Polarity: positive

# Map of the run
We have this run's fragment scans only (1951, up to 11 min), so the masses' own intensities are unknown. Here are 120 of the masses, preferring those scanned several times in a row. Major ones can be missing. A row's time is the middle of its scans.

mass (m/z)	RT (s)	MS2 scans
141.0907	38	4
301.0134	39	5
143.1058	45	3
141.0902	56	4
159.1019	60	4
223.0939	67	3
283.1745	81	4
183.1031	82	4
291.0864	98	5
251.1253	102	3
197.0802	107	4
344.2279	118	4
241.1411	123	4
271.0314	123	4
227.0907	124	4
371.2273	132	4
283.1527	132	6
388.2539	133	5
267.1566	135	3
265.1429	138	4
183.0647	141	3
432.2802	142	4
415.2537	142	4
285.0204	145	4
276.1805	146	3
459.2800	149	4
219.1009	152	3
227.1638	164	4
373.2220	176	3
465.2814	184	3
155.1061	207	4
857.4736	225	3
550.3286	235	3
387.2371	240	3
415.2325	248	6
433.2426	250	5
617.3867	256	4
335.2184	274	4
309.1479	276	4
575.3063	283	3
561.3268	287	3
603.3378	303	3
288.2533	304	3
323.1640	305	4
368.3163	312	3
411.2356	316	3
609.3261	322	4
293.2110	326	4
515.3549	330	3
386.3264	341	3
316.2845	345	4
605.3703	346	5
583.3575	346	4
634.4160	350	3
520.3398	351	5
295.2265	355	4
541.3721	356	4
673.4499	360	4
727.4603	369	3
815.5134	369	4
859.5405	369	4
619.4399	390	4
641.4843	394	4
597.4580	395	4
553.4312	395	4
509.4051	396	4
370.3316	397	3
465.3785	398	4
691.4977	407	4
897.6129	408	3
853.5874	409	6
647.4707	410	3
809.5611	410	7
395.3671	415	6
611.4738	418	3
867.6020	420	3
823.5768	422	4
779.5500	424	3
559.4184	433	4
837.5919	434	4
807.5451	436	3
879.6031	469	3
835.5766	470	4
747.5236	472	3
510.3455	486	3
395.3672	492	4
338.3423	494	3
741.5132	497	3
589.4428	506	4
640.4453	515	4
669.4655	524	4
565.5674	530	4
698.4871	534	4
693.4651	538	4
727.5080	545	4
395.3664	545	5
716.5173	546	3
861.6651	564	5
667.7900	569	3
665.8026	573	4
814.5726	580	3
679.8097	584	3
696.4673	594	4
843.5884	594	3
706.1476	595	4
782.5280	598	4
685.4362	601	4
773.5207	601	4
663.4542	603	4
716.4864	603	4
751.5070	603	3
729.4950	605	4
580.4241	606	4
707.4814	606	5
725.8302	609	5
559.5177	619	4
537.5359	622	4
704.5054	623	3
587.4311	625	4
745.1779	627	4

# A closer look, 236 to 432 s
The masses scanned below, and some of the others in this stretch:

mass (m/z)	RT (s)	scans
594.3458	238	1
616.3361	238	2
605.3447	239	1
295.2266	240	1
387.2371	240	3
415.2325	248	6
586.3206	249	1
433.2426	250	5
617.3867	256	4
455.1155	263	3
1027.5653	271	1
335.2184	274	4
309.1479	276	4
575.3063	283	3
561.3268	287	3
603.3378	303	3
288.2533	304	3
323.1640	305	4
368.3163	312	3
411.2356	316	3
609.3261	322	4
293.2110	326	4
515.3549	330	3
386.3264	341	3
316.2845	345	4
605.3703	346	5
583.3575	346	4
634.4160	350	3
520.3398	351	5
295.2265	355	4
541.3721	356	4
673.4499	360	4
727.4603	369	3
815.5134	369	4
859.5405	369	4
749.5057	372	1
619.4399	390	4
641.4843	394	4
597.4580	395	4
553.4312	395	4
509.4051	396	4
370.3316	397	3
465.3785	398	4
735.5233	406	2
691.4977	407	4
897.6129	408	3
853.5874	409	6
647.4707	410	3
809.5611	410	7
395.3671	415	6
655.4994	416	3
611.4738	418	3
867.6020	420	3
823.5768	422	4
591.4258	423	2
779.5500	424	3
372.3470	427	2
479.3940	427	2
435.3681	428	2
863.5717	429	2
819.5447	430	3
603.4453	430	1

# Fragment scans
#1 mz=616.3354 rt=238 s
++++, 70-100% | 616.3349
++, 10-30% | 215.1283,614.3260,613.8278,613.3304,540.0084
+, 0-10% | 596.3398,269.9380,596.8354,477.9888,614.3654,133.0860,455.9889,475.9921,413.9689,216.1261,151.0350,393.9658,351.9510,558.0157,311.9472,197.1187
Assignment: By mass alone: 133.0860 C6H13O3+. No formula scored well. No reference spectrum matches.

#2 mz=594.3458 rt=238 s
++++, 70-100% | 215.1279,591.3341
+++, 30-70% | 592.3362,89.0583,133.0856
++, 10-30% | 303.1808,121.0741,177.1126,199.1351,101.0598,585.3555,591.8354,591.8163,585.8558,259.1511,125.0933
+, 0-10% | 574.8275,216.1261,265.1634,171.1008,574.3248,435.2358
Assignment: By mass alone: 133.0856 C6H13O3+, 101.0598 C5H9O2+. No formula scored well. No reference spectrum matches.

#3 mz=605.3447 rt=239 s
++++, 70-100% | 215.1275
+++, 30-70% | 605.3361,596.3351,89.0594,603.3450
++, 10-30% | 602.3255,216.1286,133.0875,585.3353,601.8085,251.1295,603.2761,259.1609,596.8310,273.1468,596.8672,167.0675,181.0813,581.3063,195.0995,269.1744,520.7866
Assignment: Losses from the precursor: HF to 585.3353. By mass alone: 89.0594 C4H9O2+. No formula scored well. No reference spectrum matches.

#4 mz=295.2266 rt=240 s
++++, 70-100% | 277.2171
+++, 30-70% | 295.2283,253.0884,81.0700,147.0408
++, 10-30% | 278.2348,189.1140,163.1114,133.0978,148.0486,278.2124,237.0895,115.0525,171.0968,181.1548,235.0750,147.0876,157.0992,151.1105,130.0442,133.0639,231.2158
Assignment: By mass alone: 163.1114 C11H15O+, 81.0700 C6H9+. No formula scored well. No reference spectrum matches.

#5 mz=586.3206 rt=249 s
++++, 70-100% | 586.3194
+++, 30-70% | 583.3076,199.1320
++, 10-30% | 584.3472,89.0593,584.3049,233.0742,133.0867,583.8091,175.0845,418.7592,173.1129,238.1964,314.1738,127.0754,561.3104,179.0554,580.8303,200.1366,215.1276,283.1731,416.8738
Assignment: By mass alone: 127.0754 C7H11O2+, 89.0593 C4H9O2+. No formula scored well. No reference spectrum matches.

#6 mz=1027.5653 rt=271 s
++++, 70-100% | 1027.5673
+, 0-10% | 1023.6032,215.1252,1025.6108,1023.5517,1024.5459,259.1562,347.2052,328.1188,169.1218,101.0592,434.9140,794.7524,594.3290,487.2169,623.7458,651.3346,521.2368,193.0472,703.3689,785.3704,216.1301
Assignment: By mass alone: 169.1218 C10H17O2+, 101.0592 C5H9O2+. No formula scored well. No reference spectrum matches.

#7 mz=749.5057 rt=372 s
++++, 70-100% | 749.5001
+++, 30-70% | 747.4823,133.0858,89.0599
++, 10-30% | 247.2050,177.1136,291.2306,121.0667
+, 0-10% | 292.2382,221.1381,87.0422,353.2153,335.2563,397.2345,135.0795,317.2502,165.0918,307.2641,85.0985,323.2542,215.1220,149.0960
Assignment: Ion C39H73O13+, likely [M+H]+ of C39H72O13; structure open.
Annotated peaks:
  89.0599 C4H9O2+
  133.0858 C6H13O3+
  135.0795 C9H11O+
  149.0960 C10H13O+
  221.1381 C10H21O5+
  247.2050 C17H27O+
  291.2306 C19H31O2+
  292.2382 C19H32O2+•
  335.2563 C21H35O3+
  353.2153 C16H33O8+
  397.2345 C25H33O4+
  749.5001 C39H73O13+ precursor
Chance of each structure for C39H72O13 [M+H]+:
  CCCCCCCCCc1ccc(OCCOCCOCCOCCOCCOCCOCCOCCOCCOCCOCCOCCO)cc1: 38%
  CCCCCCC(C)(C)c1ccc(OCCOCCOCCOCCOCCOCCOCCOCCOCCOCCOCCOCCO)cc1: 5%
  CCC(C)CCC(CC)c1ccc(OCCOCCOCCOCCOCCOCCOCCOCCOCCOCCOCCOCCO)cc1: 3%
  not listed: 54%

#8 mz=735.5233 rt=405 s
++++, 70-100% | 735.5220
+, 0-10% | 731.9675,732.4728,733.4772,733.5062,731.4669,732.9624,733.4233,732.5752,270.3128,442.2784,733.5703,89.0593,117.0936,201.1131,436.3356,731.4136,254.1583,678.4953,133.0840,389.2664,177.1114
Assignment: Best ion formula, uncertain: C37H76NaO12+. This ion alone may not settle the call.

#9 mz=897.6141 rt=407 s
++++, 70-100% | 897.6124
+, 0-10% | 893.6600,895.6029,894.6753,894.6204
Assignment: Best ion formula, uncertain: C44H90NaO16+. This ion alone may not settle the call.

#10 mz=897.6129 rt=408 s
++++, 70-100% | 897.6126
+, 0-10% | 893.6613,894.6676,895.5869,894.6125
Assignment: Best ion formula, uncertain: C44H90NaO16+. This ion alone may not settle the call.

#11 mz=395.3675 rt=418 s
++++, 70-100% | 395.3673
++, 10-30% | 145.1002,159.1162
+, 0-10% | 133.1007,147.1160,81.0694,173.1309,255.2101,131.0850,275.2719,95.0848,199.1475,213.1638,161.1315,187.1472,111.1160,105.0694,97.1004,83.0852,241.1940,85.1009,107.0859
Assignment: Best ion formula, uncertain: C29H47+. Class: Steroids and steroid derivatives.
Annotated peaks:
  81.0694 C6H9+
  83.0852 C6H11+
  85.1009 C6H13+
  95.0848 C7H11+
  97.1004 C7H13+
  105.0694 C8H9+
  107.0859 C8H11+
  111.1160 C8H15+
  131.0850 C10H11+
  133.1007 C10H13+
  145.1002 C11H13+
  147.1160 C11H15+
  159.1162 C12H15+
  161.1315 C12H17+
  173.1309 C13H17+
  187.1472 C14H19+
  199.1475 C15H19+
  213.1638 C16H21+
  241.1940 C18H25+
  255.2101 C19H27+
  275.2719 C20H35+
  395.3673 C29H47+ precursor
Chance of each structure:
  Ikshusterol, CCC(CCC(C)C1CCC2C3C(O)C=C4CC(O)CCC4(C)C3CCC12C)C(C)C as [M+H-2H2O]+: 19%
  Stigmast-4-ene-3,6-diol, CCC(CCC(C)C1CCC2C3CC(O)C4=CC(O)CCC4(C)C3CCC12C)C(C)C as [M+H-2H2O]+: 4%
  CCC(CCC(C)C1CCC2C3C=CC4=CC=CCC4(C)C3CCC12C)C(C)C as [M+H]+: 4%
  not listed: 73%

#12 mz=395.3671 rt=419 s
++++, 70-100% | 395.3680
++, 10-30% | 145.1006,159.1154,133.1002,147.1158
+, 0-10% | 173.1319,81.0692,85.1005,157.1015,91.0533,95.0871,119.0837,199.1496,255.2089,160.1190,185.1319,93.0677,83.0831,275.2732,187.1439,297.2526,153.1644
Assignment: Best ion formula, uncertain: C29H47+. Class: Steroids and steroid derivatives.
Annotated peaks:
  81.0692 C6H9+
  85.1005 C6H13+
  91.0533 C7H7+
  133.1002 C10H13+
  145.1006 C11H13+
  147.1158 C11H15+
  157.1015 C12H13+
  159.1154 C12H15+
  173.1319 C13H17+
  185.1319 C14H17+
  255.2089 C19H27+
  275.2732 C20H35+
  395.3680 C29H47+ precursor
Chance of each structure:
  Ikshusterol, CCC(CCC(C)C1CCC2C3C(O)C=C4CC(O)CCC4(C)C3CCC12C)C(C)C as [M+H-2H2O]+: 19%
  Stigmast-4-ene-3,6-diol, CCC(CCC(C)C1CCC2C3CC(O)C4=CC(O)CCC4(C)C3CCC12C)C(C)C as [M+H-2H2O]+: 4%
  CCC(CCC(C)C1CCC2C3C=CC4=CC=CCC4(C)C3CCC12C)C(C)C as [M+H]+: 4%
  not listed: 73%

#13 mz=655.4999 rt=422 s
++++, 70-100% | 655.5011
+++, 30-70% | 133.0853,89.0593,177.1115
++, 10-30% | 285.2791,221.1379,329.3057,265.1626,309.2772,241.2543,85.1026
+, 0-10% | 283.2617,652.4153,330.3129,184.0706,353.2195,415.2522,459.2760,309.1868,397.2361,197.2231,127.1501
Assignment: By mass alone: 89.0593 C4H9O2+. No formula scored well. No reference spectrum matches.

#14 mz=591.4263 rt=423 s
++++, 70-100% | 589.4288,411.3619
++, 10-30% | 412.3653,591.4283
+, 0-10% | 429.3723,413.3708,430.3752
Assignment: Ion C35H59O7+, likely [M+H]+ of C35H58O7; structure open. Much of the strong signal is not assigned to this ion.

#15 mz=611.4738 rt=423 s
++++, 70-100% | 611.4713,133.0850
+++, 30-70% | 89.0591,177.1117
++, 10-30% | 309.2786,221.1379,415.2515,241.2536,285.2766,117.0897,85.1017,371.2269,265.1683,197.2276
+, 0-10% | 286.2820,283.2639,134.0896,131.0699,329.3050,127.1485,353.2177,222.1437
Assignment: Tentatively CCCCCCCCCCCCCCOCCOCCOCCOCCOCCOCCOCCOCCOCCO or a related isomer (C32H66O10, [M+H]+). Class: Organooxygen compounds.
Annotated peaks:
  85.1017 C6H13+
  89.0591 C4H9O2+
  117.0897 C6H13O2+
  127.1485 C9H19+
  131.0699 C6H11O3+
  133.0850 C6H13O3+
  177.1117 C8H17O4+
  221.1379 C10H21O5+
  285.2766 C18H37O2+
  309.2786 C20H37O2+
  329.3050 C20H41O3+
  371.2269 C16H35O9+
  415.2515 C18H39O10+
  611.4713 C32H67O10+ precursor

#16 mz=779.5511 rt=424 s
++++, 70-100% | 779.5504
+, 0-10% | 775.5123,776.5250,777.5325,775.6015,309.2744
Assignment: Best ion formula, uncertain: C39H80NaO13+. This ion alone may not settle the call.

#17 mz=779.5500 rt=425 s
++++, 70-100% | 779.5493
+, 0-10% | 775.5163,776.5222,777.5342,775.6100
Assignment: Best ion formula, uncertain: C39H80NaO13+. This ion alone may not settle the call.

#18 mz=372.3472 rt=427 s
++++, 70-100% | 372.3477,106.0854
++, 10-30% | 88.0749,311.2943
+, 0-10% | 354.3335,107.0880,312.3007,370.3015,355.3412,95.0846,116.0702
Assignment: [M+H]+ of C22H45NO3; probably N,N-bis(2-hydroxyethyl)octadecanamide, CCCCCCCCCCCCCCCCCC(=O)N(CCO)CCO or a near isomer. Class: Fatty Acyls.
Annotated peaks:
  88.0749 C4H10NO+
  106.0854 C4H12NO2+
  311.2943 C20H39O2+ loss of C2H7NO
  372.3477 C22H46NO3+ precursor

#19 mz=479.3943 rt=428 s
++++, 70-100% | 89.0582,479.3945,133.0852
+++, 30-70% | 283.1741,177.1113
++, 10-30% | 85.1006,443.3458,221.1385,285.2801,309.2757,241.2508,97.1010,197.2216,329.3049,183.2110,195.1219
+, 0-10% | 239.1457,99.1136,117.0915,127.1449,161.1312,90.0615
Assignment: Ion C26H55O7+, likely [M+H]+ of C26H54O7; structure open. Class: Organooxygen compounds.
Annotated peaks:
  85.1006 C6H13+
  97.1010 C7H13+
  117.0915 C6H13O2+
  161.1312 C12H17+
  183.2110 C13H27+
  195.1219 C8H19O5+
  241.2508 C16H33O+
  283.1741 C12H27O7+
  329.3049 C20H41O3+
  479.3945 C26H55O7+ precursor
Chance of each structure for C26H54O7 [M+H]+:
  3,6,9,12,15,18-Hexaoxadotriacontan-1-ol, CCCCCCCCCCCCCCOCCOCCOCCOCCOCCOCCO: 47%
  not listed: 53%

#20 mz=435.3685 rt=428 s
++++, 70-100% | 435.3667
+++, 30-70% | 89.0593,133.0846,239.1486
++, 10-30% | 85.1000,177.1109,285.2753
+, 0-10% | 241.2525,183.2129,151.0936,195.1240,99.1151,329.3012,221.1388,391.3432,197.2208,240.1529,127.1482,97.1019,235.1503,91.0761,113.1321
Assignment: Ion C24H51O6+, likely [M+H]+ of C24H50O6; structure open. This scan alone may not settle the call.
Annotated peaks:
  85.1000 C6H13+
  113.1321 C8H17+
  127.1482 C9H19+
  239.1486 C10H23O6+
  241.2525 C16H33O+
  435.3667 C24H51O6+ precursor
Chance of each structure for C24H50O6 [M+H]+:
  CCCCCCCCCCCCCCOCCOCCOCCOCCOCCO: 34%
  CCCCCCCCOCCOCCOCCOCCOCCOCCCCCC: 17%
  CCCCCCCCCCOCCOCCOCCOCCOCCOCCCC: 4%
  CCCCCCCOCCOCCOCCOCCOCCOCCCCCCC: 4%
  not listed: 41%

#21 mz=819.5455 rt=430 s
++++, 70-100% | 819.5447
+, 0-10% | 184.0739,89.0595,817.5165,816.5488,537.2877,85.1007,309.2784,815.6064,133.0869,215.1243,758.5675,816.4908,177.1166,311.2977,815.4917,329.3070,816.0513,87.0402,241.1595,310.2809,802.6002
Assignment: By mass alone: 89.0595 C4H9O2+, 85.1007 C6H13+. No formula scored well. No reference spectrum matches.

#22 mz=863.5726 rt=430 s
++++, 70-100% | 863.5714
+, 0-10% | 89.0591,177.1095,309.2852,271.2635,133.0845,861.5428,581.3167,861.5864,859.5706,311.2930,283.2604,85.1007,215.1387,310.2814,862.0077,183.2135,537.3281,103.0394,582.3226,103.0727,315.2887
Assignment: By mass alone: 103.0394 C4H7O3+, 89.0591 C4H9O2+, 85.1007 C6H13+. No formula scored well. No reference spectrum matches.

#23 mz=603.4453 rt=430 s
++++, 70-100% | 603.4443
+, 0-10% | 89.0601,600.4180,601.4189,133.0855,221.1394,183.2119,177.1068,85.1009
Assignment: Best ion formula, uncertain: C31H64NaO9+. This ion alone may not settle the call.

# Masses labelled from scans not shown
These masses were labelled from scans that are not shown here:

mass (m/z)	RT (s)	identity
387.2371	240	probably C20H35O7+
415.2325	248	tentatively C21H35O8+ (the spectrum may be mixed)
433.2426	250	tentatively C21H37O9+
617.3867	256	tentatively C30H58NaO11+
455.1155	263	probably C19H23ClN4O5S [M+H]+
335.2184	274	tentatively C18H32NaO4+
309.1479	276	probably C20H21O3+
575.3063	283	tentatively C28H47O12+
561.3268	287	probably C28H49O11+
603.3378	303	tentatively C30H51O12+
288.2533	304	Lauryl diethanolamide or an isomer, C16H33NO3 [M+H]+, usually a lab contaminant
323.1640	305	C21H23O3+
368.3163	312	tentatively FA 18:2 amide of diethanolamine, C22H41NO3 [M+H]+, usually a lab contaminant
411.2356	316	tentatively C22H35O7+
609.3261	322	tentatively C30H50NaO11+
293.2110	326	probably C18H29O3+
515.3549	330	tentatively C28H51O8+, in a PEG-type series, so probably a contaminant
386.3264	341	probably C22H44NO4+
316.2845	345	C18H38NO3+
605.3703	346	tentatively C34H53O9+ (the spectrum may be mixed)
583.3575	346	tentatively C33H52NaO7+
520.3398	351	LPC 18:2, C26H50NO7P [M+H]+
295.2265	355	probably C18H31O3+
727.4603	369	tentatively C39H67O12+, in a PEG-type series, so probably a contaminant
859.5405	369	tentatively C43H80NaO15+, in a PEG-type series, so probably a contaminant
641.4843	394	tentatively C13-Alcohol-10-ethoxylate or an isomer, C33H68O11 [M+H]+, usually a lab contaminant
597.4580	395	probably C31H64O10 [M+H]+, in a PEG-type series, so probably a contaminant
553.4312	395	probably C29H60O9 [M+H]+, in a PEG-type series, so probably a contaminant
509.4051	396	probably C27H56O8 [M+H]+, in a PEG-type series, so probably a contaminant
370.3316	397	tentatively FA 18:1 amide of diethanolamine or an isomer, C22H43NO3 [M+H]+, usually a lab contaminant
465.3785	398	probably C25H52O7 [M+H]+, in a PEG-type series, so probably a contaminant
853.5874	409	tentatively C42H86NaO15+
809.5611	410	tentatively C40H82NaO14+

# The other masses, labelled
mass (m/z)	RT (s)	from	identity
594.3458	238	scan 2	not assigned
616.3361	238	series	probably an ethoxylated polymer, in a series 44.026 Da apart in neutral mass
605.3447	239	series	probably an ethoxylated polymer, in a series 44.026 Da apart in neutral mass
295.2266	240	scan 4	not assigned
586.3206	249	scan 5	not assigned
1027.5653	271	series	probably an ethoxylated polymer, in a series 44.026 Da apart in neutral mass
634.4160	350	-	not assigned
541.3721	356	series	probably an ethoxylated polymer, in a series 44.026 Da apart in neutral mass
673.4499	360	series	probably an ethoxylated polymer, in a series 44.026 Da apart in neutral mass
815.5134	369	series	probably an ethoxylated polymer, in a series 44.026 Da apart in neutral mass
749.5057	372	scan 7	probably C39H72O13 [M+H]+
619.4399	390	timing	probably [M+Na]+ of the molecule that gives 597.4580 (C31H64O10), in a PEG-type series, so probably a contaminant
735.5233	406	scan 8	tentatively C37H76NaO12+, in a PEG-type series, so probably a contaminant
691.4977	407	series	probably an ethoxylated polymer, in a series 44.026 Da apart in neutral mass
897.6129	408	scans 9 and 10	tentatively C44H90NaO16+
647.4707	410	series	probably an ethoxylated polymer, in a series 44.026 Da apart in neutral mass
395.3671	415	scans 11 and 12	tentatively C29H47+
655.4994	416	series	probably an ethoxylated polymer, in a series 44.026 Da apart in neutral mass
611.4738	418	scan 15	tentatively CCCCCCCCCCCCCCOCCOCCOCCOCCOCCOCCOCCOCCOCCO or an isomer, C32H66O10 [M+H]+, usually a lab contaminant
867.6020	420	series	probably an ethoxylated polymer, in a series 44.026 Da apart in neutral mass
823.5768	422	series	probably an ethoxylated polymer, in a series 44.026 Da apart in neutral mass
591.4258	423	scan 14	probably C35H58O7 [M+H]+ (the spectrum may be mixed)
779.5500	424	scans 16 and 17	tentatively C39H80NaO13+, in a PEG-type series, so probably a contaminant
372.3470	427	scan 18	likely N,N-bis(2-hydroxyethyl)octadecanamide or an isomer, C22H45NO3 [M+H]+, usually a lab contaminant
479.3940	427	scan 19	probably C26H54O7 [M+H]+, in a PEG-type series, so probably a contaminant
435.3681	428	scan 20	probably C24H50O6 [M+H]+, in a PEG-type series, so probably a contaminant
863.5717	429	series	probably an ethoxylated polymer, in a series 44.026 Da apart in neutral mass
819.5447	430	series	probably an ethoxylated polymer, in a series 44.026 Da apart in neutral mass
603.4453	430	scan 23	tentatively C31H64NaO9+, in a PEG-type series, so probably a contaminant

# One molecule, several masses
- At 395 s, 2 masses probably come from one molecule, C31H64O10, in a PEG-type series, so probably a contaminant: 597.4580 [M+H]+ and 619.4399 [M+Na]+.